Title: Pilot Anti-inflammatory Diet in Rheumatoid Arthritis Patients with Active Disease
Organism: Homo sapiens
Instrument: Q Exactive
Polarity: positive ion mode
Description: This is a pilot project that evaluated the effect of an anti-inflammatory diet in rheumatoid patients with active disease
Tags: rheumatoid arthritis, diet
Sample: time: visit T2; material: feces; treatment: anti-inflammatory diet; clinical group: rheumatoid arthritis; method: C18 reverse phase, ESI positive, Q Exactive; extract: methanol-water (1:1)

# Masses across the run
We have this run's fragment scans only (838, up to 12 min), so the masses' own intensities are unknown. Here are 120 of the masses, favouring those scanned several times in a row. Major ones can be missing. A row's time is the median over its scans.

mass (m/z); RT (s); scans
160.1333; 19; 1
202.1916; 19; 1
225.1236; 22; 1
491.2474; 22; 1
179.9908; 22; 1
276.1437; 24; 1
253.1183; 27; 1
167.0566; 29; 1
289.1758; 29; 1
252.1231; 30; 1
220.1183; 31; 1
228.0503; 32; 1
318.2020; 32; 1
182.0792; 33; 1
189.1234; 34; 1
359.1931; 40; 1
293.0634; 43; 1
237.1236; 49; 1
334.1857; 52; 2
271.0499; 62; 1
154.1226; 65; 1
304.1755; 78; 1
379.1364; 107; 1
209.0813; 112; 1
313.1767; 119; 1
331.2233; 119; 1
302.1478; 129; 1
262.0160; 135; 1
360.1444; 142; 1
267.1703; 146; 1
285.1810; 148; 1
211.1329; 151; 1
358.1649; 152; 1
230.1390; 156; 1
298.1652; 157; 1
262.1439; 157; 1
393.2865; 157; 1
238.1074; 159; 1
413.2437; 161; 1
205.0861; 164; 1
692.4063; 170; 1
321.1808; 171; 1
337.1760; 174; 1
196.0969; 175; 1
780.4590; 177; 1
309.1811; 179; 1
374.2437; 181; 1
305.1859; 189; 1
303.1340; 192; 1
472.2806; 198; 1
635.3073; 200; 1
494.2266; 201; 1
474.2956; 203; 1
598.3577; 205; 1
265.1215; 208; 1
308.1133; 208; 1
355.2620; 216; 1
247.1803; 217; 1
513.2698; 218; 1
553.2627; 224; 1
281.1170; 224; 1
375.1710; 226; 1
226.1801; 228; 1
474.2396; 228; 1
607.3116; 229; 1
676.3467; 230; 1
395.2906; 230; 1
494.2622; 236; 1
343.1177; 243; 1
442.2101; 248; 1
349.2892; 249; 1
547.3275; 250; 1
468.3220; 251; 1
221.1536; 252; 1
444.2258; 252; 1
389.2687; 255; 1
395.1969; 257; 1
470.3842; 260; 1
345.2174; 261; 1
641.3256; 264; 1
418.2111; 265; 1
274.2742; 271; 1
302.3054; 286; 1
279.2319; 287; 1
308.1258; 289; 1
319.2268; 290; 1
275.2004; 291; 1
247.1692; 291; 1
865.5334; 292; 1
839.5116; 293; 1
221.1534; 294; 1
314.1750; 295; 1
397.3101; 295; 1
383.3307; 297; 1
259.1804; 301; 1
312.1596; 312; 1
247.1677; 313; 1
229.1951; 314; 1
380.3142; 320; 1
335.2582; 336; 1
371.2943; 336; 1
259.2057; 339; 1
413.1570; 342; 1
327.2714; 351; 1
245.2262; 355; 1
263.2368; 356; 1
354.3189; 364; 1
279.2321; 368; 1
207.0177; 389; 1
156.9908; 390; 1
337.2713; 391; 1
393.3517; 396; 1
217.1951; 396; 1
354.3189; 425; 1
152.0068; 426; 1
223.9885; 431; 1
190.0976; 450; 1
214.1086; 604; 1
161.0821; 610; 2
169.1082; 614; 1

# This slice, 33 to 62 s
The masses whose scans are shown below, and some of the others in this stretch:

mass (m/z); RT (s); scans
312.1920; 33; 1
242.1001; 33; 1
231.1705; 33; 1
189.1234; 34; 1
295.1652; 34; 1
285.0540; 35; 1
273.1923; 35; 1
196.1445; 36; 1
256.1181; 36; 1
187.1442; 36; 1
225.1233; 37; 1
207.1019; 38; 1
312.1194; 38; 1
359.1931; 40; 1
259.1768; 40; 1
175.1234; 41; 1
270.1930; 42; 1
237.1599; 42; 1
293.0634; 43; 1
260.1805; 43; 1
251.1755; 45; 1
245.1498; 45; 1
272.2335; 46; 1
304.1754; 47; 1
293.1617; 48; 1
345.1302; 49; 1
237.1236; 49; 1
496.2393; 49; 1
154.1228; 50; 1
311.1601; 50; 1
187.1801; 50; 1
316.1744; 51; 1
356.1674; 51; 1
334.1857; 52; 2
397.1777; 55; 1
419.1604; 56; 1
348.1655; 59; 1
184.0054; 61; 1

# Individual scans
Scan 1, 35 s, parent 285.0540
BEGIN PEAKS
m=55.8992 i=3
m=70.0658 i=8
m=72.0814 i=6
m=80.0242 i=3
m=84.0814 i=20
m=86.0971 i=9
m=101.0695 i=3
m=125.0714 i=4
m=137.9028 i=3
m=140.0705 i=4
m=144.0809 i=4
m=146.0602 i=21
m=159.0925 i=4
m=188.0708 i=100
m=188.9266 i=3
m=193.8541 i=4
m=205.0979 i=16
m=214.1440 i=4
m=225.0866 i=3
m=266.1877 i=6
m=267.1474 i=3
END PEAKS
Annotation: Likely 3-(1H-indol-3-yl)-2-(sulfoamino)propanoic acid, O=C(O)C(Cc1c[nH]c2ccccc12)NS(=O)(=O)O (C11H12N2O5S, [M+H]+).
Peak formulas, by exact mass:
  70.0658 C4H8N+
  84.0814 C5H10N+
  125.0714 C6H9N2O+
  144.0809 C10H10N+
  146.0602 C9H8NO+
  188.0708 C11H10NO2+ (*C(Cc1c[nH]c2ccccc12)C(=O)O)
  205.0979 C11H13N2O2+ (*NC(Cc1c[nH]c2ccccc12)C(=O)O)
Candidates for C11H12N2O5S [M+H]+, with the chance of each:
  3-(1H-indol-3-yl)-2-(sulfoamino)propanoic acid, O=C(O)C(Cc1c[nH]c2ccccc12)NS(=O)(=O)O: 0.73
  something else: 0.27

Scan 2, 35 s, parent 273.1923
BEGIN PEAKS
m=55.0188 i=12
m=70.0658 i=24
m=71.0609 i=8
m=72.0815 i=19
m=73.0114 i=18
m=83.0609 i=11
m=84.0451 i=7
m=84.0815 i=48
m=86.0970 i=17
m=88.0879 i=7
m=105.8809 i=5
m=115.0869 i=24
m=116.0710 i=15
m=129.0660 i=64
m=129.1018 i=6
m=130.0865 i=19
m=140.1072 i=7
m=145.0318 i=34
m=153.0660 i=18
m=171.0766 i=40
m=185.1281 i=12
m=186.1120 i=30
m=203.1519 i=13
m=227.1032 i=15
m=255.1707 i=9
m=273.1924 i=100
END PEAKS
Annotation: Likely formula C12H24N4O3 ([M+H]+, ion C12H25N4O3+). This scan alone may not settle the call.
Peak formulas, by exact mass:
  55.0188 C3H3O+
  70.0658 C4H8N+
  71.0609 C3H7N2+
  72.0815 C4H10N+
  83.0609 C4H7N2+
  84.0451 C4H6NO+
  84.0815 C5H10N+
  86.0970 C5H12N+
  88.0879 C3H10N3+
  115.0869 C5H11N2O+
  116.0710 C5H10NO2+
  129.0660 C5H9N2O2+
  129.1018 C6H13N2O+
  130.0865 C6H12NO2+
  140.1072 C8H14NO+
  171.0766 C7H11N2O3+
  185.1281 C9H17N2O2+
  186.1120 C9H16NO3+
  273.1924 C12H25N4O3+ (precursor)

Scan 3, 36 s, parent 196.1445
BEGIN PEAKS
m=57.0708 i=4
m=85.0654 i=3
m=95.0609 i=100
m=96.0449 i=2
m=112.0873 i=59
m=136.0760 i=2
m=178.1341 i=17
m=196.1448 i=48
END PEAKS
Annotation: Ion formula C10H18N3O+; adduct and structure open. Likely class: Fatty Acyls.
Peak formulas, by exact mass:
  57.0708 C4H9+
  95.0609 C5H7N2+
  112.0873 C5H10N3+
  178.1341 C10H16N3+
  196.1448 C10H18N3O+ (precursor)

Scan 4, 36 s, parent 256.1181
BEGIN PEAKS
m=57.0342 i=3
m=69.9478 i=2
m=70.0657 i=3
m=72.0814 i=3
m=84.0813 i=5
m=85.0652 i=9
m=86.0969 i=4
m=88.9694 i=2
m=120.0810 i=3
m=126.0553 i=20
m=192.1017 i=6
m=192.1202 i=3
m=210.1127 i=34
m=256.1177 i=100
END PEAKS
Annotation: Likely formula C12H17NO5 ([M+H]+, ion C12H18NO5+).
Peak formulas, by exact mass:
  57.0342 C3H5O+
  70.0657 C4H8N+
  72.0814 C4H10N+
  84.0813 C5H10N+
  85.0652 C5H9O+
  86.0969 C5H12N+
  120.0810 C8H10N+
  126.0553 C6H8NO2+
  192.1017 C11H14NO2+
  210.1127 C11H16NO3+
  256.1177 C12H18NO5+ (precursor)

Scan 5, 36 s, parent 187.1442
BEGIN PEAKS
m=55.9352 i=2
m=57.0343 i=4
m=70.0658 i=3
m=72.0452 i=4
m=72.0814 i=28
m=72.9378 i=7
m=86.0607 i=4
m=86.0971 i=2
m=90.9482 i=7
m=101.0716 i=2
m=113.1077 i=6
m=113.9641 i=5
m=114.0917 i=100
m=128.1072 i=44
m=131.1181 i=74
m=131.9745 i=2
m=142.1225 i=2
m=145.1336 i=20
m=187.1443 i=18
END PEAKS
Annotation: Likely formula C9H18N2O2 ([M+H]+, ion C9H19N2O2+). Likely class: Carboxylic acids and derivatives.
Peak formulas, by exact mass:
  72.0452 C3H6NO+
  72.0814 C4H10N+
  113.1077 C6H13N2+
  114.0917 C6H12NO+
  128.1072 C7H14NO+
  131.1181 C6H15N2O+
  145.1336 C7H17N2O+
  187.1443 C9H19N2O2+ (precursor)
Candidates for C9H18N2O2 [M+H]+, with the chance of each:
  N-(4-acetamidobutyl)propanamide, CCC(=O)NCCCCNC(C)=O (in silico): 0.23
  something else: 0.77

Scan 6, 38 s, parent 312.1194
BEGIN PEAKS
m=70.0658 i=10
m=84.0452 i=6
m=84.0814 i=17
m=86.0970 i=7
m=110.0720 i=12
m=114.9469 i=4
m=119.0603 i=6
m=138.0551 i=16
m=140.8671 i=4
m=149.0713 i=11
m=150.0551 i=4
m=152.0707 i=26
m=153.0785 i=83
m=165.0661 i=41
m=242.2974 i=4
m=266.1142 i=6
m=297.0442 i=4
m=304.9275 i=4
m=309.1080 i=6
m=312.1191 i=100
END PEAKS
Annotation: Formula only (level 4): C13H17N3O6, [M+H]+.
Peak formulas, by exact mass:
  70.0658 C4H8N+
  84.0452 C4H6NO+
  84.0814 C5H10N+
  86.0970 C5H12N+
  110.0720 C5H8N3+
  119.0603 C7H7N2+
  138.0551 C7H8NO2+
  149.0713 C8H9N2O+
  150.0551 C8H8NO2+
  152.0707 C8H10NO2+
  153.0785 C8H11NO2+•
  165.0661 C8H9N2O2+
  266.1142 C12H16N3O4+
  312.1191 C13H18N3O6+ (precursor)

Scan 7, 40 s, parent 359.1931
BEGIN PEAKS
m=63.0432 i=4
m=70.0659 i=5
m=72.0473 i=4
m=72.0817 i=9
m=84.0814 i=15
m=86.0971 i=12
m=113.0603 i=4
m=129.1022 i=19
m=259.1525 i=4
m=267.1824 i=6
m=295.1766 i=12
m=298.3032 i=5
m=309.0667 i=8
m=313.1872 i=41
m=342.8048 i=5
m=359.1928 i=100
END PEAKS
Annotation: Ion formula probably C15H27N4O6+. This ion alone may not settle the call.
Peak formulas, by exact mass:
  70.0659 C4H8N+
  72.0817 C4H10N+
  84.0814 C5H10N+
  86.0971 C5H12N+
  113.0603 C6H9O2+
  129.1022 C6H13N2O+
  267.1824 C13H23N4O2+
  295.1766 C14H23N4O3+
  313.1872 C14H25N4O4+
  359.1928 C15H27N4O6+ (precursor)

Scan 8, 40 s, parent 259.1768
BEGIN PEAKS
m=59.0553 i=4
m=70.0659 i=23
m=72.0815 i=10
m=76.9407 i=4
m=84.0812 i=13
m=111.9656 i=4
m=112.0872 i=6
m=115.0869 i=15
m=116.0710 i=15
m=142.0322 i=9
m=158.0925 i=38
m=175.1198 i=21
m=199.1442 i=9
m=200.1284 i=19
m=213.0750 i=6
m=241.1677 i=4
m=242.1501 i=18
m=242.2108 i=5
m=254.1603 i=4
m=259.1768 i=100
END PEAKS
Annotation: [M+H]+ of C11H22N4O3; a weak lead is Arg-C5:0, CCCCC(=O)NC(CCCNC(=N)N)C(=O)O or something close to it. The candidate was generated in silico. Likely class: Carboxylic acids and derivatives.
Peak formulas, by exact mass:
  70.0659 C4H8N+
  72.0815 C4H10N+
  84.0812 C5H10N+
  112.0872 C5H10N3+
  115.0869 C5H11N2O+
  116.0710 C5H10NO2+
  158.0925 C6H12N3O2+
  175.1198 C6H15N4O2+
  199.1442 C10H19N2O2+
  200.1284 C10H18NO3+
  242.1501 C11H20N3O3+
  259.1768 C11H23N4O3+ (precursor)

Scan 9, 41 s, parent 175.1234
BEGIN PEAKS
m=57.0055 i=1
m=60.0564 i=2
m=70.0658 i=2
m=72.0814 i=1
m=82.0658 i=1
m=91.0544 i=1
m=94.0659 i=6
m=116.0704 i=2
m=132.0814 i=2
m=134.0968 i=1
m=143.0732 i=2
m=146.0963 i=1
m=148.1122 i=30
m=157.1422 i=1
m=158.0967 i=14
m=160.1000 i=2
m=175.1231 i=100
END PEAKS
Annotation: Ion formula C11H15N2+; adduct and structure open. May be an in-source fragment.
Peak formulas, by exact mass:
  70.0658 C4H8N+
  94.0659 C6H8N+
  132.0814 C9H10N+
  134.0968 C9H12N+
  146.0963 C10H12N+
  148.1122 C10H14N+
  158.0967 C11H12N+
  175.1231 C11H15N2+ (precursor)

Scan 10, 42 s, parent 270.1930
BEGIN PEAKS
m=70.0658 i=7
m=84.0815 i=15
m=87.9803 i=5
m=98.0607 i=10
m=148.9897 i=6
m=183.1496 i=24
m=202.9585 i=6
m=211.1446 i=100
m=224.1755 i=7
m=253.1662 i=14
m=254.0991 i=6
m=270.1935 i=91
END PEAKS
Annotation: [M+H]+ of C12H23N5O2; a weak lead is cyclo(L-Leu-Arg), CC(C)CC1NC(=O)C(CCCNC(=N)N)NC1=O or something close to it. Likely class: Carboxylic acids and derivatives.
Peak formulas, by exact mass:
  70.0658 C4H8N+
  84.0815 C5H10N+
  98.0607 C5H8NO+
  183.1496 C10H19N2O+
  211.1446 C11H19N2O2+
  253.1662 C12H21N4O2+
  270.1935 C12H24N5O2+ (precursor)
Candidates for C12H23N5O2 [M+H]+, with the chance of each:
  cyclo(L-Leu-Arg), CC(C)CC1NC(=O)C(CCCNC(=N)N)NC1=O: 0.44
  CCC(C)C1NC(=O)C(CCCNC(=N)N)NC1=O (in silico): 0.07
  something else: 0.49

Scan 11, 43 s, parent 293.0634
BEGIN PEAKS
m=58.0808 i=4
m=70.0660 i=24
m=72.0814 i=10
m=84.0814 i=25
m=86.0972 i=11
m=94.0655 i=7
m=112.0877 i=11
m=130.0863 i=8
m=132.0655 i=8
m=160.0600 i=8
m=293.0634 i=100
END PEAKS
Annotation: Small ions: 132.0655 C5H10NO3+, 130.0863 C6H12NO2+, 86.0972 C5H12N+, 84.0814 C5H10N+, 72.0814 C4H10N+.

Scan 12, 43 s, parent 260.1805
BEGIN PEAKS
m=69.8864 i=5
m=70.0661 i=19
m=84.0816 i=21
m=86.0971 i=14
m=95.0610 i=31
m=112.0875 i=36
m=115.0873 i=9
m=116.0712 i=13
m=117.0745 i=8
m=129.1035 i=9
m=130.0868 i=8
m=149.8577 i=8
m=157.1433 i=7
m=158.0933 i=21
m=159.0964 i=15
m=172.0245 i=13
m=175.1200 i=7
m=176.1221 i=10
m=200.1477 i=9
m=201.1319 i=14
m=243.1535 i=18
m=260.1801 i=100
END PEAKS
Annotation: Likely formula C11H22N4O3 ([M+H]+, ion C11H23N4O3+). What was isolated is the M+1 isotope of that ion.

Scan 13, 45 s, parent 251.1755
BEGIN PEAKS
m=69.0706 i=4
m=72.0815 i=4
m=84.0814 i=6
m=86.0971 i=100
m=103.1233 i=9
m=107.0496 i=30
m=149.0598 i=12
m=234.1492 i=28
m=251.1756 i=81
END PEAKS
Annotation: Likely formula C14H22N2O2 ([M+H]+, ion C14H23N2O2+).
Peak formulas, by exact mass:
  69.0706 C5H9+
  84.0814 C5H10N+
  86.0971 C5H12N+
  103.1233 C5H15N2+
  107.0496 C7H7O+
  149.0598 C9H9O2+
  234.1492 C14H20NO2+
  251.1756 C14H23N2O2+ (precursor)
Candidates for C14H22N2O2 [M+H]+, with the chance of each:
  NCCCCCNC(=O)CCc1ccc(O)cc1 (in silico): 0.22
  something else: 0.78

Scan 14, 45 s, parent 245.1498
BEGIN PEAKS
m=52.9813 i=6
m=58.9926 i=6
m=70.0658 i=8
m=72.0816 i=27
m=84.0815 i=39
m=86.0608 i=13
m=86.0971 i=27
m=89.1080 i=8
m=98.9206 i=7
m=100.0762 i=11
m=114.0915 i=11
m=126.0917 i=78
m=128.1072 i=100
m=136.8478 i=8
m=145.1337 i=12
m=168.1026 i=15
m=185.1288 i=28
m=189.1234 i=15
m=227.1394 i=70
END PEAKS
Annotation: Likely formula C11H20N2O4 ([M+H]+, ion C11H21N2O4+). Likely class: Fatty Acyls.
Peak formulas, by exact mass:
  70.0658 C4H8N+
  72.0816 C4H10N+
  84.0815 C5H10N+
  86.0608 C4H8NO+
  86.0971 C5H12N+
  89.1080 C4H13N2+
  100.0762 C5H10NO+
  114.0915 C6H12NO+
  126.0917 C7H12NO+
  128.1072 C7H14NO+
  145.1337 C7H17N2O+
  168.1026 C9H14NO2+
  185.1288 C9H17N2O2+
  189.1234 C8H17N2O3+
  227.1394 C11H19N2O3+
Candidates for C11H20N2O4 [M+H]+, with the chance of each:
  CC(=O)NCCCCCNC(=O)CCC(=O)O (in silico): 0.22
  something else: 0.78

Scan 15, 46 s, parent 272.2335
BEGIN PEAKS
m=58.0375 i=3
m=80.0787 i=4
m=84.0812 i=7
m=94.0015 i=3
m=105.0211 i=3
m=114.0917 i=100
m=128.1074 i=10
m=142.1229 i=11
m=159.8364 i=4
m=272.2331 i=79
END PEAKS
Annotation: Likely formula C14H29N3O2 ([M+H]+, ion C14H30N3O2+).
Peak formulas, by exact mass:
  84.0812 C5H10N+
  114.0917 C6H12NO+
  128.1074 C7H14NO+
  142.1229 C8H16NO+
  272.2331 C14H30N3O2+ (precursor)

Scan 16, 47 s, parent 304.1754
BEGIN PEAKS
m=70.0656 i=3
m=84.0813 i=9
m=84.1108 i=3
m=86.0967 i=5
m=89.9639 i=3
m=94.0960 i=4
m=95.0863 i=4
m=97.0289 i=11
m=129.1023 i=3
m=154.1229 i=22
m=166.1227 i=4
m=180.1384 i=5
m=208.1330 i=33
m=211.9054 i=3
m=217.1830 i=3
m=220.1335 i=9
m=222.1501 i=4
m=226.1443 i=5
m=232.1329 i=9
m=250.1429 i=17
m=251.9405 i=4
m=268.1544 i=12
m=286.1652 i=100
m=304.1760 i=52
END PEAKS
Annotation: Likely formula C14H25NO6 ([M+H]+, ion C14H26NO6+).
Peak formulas, by exact mass:
  84.0813 C5H10N+
  86.0967 C5H12N+
  97.0289 C5H5O2+
  154.1229 C9H16NO+
  180.1384 C11H18NO+
  208.1330 C12H18NO2+
  220.1335 C13H18NO2+
  226.1443 C12H20NO3+
  232.1329 C14H18NO2+
  268.1544 C14H22NO4+
  286.1652 C14H24NO5+
  304.1760 C14H26NO6+ (precursor)
Candidates for C14H25NO6 [M+H]+, with the chance of each:
  CC(C)CC1CC(=O)N(CC2(O)OCC(O)C(O)C2O)C1: 0.11
  O=C1CC2(CCCCC2)CN1C(O)C(O)C(O)C(O)CO (in silico): 0.03
  something else: 0.86

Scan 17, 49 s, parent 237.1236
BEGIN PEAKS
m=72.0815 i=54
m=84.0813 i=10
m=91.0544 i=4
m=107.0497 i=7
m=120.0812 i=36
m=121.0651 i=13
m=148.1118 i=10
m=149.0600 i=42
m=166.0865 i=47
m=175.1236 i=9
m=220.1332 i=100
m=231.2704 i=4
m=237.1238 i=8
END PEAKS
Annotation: Likely formula C12H16N2O3 ([M+H]+, ion C12H17N2O3+).
Peak formulas, by exact mass:
  72.0815 C4H10N+
  84.0813 C5H10N+
  107.0497 C7H7O+
  120.0812 C8H10N+
  121.0651 C8H9O+
  148.1118 C10H14N+
  149.0600 C9H9O2+
  166.0865 C9H12NO2+
  175.1236 C11H15N2+
  237.1238 C12H17N2O3+ (precursor)
Candidates for C12H16N2O3 [M+H]+, with the chance of each:
  Ala-phe, CC(N)C(=O)NC(Cc1ccccc1)C(=O)O: 0.16
  beta-Ala-Phe, NCCC(=O)NC(Cc1ccccc1)C(=O)O: 0.10
  2-[[2-(methylamino)acetyl]amino]-3-phenylpropanoic acid, CNCC(=O)NC(Cc1ccccc1)C(=O)O (in silico): 0.03
  something else: 0.71

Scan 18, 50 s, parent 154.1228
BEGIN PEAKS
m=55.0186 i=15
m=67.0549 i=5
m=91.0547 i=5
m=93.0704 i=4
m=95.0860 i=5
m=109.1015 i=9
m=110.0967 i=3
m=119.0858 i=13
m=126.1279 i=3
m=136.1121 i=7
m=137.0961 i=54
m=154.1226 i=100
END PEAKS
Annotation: Ion formula C9H16NO+; adduct and structure open.
Peak formulas, by exact mass:
  55.0186 C3H3O+
  67.0549 C5H7+
  91.0547 C7H7+
  93.0704 C7H9+
  95.0860 C7H11+
  109.1015 C8H13+
  110.0967 C7H12N+
  119.0858 C9H11+
  126.1279 C8H16N+
  136.1121 C9H14N+
  137.0961 C9H13O+
  154.1226 C9H16NO+ (precursor)

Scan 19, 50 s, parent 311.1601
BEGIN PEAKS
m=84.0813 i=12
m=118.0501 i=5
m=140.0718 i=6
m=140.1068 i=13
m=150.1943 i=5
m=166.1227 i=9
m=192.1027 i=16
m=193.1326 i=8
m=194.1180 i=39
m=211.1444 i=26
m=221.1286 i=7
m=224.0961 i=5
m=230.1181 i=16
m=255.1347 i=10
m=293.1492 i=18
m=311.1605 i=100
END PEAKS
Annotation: Ion formula probably C15H23N2O5+.
Peak formulas, by exact mass:
  84.0813 C5H10N+
  118.0501 C4H8NO3+
  140.0718 C7H10NO2+
  140.1068 C8H14NO+
  166.1227 C10H16NO+
  192.1027 C11H14NO2+
  194.1180 C11H16NO2+
  211.1444 C11H19N2O2+
  221.1286 C12H17N2O2+
  230.1181 C14H16NO2+
  255.1347 C12H19N2O4+
  293.1492 C15H21N2O4+
  311.1605 C15H23N2O5+ (precursor)

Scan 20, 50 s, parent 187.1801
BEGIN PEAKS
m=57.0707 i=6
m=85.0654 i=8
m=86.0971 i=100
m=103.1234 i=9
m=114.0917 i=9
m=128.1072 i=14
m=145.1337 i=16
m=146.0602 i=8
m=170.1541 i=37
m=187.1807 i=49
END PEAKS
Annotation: Likely formula C10H22N2O ([M+H]+, ion C10H23N2O+).
Peak formulas, by exact mass:
  57.0707 C4H9+
  85.0654 C5H9O+
  86.0971 C5H12N+
  103.1234 C5H15N2+
  114.0917 C6H12NO+
  128.1072 C7H14NO+
  145.1337 C7H17N2O+
  170.1541 C10H20NO+
  187.1807 C10H23N2O+ (precursor)
Candidates for C10H22N2O [M+H]+, with the chance of each:
  C5:0 Cadaverine, CCCCC(=O)NCCCCCN (in silico): 0.06
  N-(5-aminopentyl)-3-methylbutanamide, CC(C)CC(=O)NCCCCCN (in silico): 0.05
  something else: 0.89

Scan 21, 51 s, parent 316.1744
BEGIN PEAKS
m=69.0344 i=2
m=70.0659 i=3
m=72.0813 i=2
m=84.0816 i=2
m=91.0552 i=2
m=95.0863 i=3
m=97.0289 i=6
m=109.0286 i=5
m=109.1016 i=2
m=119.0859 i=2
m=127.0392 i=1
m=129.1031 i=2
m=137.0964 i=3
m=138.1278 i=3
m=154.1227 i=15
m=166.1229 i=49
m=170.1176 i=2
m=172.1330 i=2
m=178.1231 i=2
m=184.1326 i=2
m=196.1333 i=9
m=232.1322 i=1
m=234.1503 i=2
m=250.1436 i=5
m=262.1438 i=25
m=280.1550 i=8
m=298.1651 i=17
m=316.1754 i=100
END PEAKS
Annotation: Ion formula C15H26NO6+; adduct and structure open.
Peak formulas, by exact mass:
  70.0659 C4H8N+
  84.0816 C5H10N+
  91.0552 C7H7+
  95.0863 C7H11+
  97.0289 C5H5O2+
  109.0286 C6H5O2+
  119.0859 C9H11+
  137.0964 C9H13O+
  138.1278 C9H16N+
  154.1227 C9H16NO+
  166.1229 C10H16NO+
  172.1330 C9H18NO2+
  178.1231 C11H16NO+
  196.1333 C11H18NO2+
  250.1436 C14H20NO3+
  262.1438 C15H20NO3+
  280.1550 C15H22NO4+
  298.1651 C15H24NO5+
  316.1754 C15H26NO6+ (precursor)

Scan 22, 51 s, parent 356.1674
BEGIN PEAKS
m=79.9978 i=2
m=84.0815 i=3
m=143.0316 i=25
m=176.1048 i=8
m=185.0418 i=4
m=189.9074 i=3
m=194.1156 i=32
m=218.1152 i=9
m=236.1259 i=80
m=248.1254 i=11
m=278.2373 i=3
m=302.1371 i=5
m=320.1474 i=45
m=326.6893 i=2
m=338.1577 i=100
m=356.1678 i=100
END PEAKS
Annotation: Likely formula C15H27NO7 ([M+Na]+, ion C15H27NNaO7+).
Peak formulas, by exact mass:
  143.0316 C4H8NaO4+
  176.1048 C9H15NNaO+
  185.0418 C6H10NaO5+
  194.1156 C9H17NNaO2+
  218.1152 C11H17NNaO2+
  236.1259 C11H19NNaO3+
  248.1254 C12H19NNaO3+
  338.1577 C15H25NNaO6+
  356.1678 C15H27NNaO7+ (precursor)

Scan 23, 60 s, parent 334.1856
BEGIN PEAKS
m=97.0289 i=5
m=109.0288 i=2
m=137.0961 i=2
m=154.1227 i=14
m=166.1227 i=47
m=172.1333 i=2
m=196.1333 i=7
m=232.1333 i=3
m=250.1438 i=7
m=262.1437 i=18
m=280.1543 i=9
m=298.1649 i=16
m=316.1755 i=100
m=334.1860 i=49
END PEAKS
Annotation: Elutes with scan 22, and together they fit one molecule, C15H27NO7, as [M+Na]+ there and [M+H]+ here. The ion is then C15H28NO7+.
Peak formulas, by exact mass:
  97.0289 C5H5O2+
  154.1227 C9H16NO+
  166.1227 C10H16NO+
  196.1333 C11H18NO2+
  250.1438 C14H20NO3+
  262.1437 C15H20NO3+
  280.1543 C15H22NO4+
  298.1649 C15H24NO5+
  316.1755 C15H26NO6+
  334.1860 C15H28NO7+ (precursor)

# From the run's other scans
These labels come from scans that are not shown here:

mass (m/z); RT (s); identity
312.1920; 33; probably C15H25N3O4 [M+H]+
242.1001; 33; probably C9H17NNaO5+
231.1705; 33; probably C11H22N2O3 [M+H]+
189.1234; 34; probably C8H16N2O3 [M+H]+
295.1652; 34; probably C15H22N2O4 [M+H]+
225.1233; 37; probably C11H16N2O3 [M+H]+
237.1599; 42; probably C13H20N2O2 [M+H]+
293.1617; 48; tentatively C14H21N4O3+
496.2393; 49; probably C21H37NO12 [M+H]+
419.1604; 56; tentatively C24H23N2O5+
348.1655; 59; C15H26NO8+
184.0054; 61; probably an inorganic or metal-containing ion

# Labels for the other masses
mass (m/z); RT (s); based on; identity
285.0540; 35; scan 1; likely 3-(1H-indol-3-yl)-2-(sulfoamino)propanoic acid, C11H12N2O5S [M+H]+
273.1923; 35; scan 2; probably C12H24N4O3 [M+H]+
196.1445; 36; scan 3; C10H18N3O+
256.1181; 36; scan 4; probably C12H17NO5 [M+H]+
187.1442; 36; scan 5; probably C9H18N2O2 [M+H]+
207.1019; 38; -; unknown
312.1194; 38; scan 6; probably C13H17N3O6 [M+H]+
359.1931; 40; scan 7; tentatively C15H27N4O6+
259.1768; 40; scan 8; tentatively Arg-C5:0 or an isomer, C11H22N4O3 [M+H]+
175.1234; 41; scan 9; C11H15N2+
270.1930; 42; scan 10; tentatively cyclo(L-Leu-Arg) or an isomer, C12H23N5O2 [M+H]+
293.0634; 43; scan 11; unknown
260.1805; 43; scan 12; perhaps an isotope peak of C11H23N4O3+
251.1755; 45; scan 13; probably C14H22N2O2 [M+H]+
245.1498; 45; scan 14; probably C11H20N2O4 [M+H]+
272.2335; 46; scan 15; probably C14H29N3O2 [M+H]+
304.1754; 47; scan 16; probably C14H25NO6 [M+H]+
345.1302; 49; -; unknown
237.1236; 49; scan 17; probably C12H16N2O3 [M+H]+
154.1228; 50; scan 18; C9H16NO+
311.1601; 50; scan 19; tentatively C15H23N2O5+
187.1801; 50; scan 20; probably C10H22N2O [M+H]+
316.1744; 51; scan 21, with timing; probably [M+H-H2O]+ of the molecule that gives 334.1857 (C15H27NO7)
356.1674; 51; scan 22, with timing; probably [M+Na]+ of the molecule that gives 334.1857 (C15H27NO7)
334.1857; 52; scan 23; probably C15H27NO7 [M+H]+
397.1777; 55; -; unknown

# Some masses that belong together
- At 52 s, 3 masses probably come from one molecule, C15H27NO7: 334.1857 [M+H]+, 356.1674 [M+Na]+ and 316.1744 [M+H-H2O]+.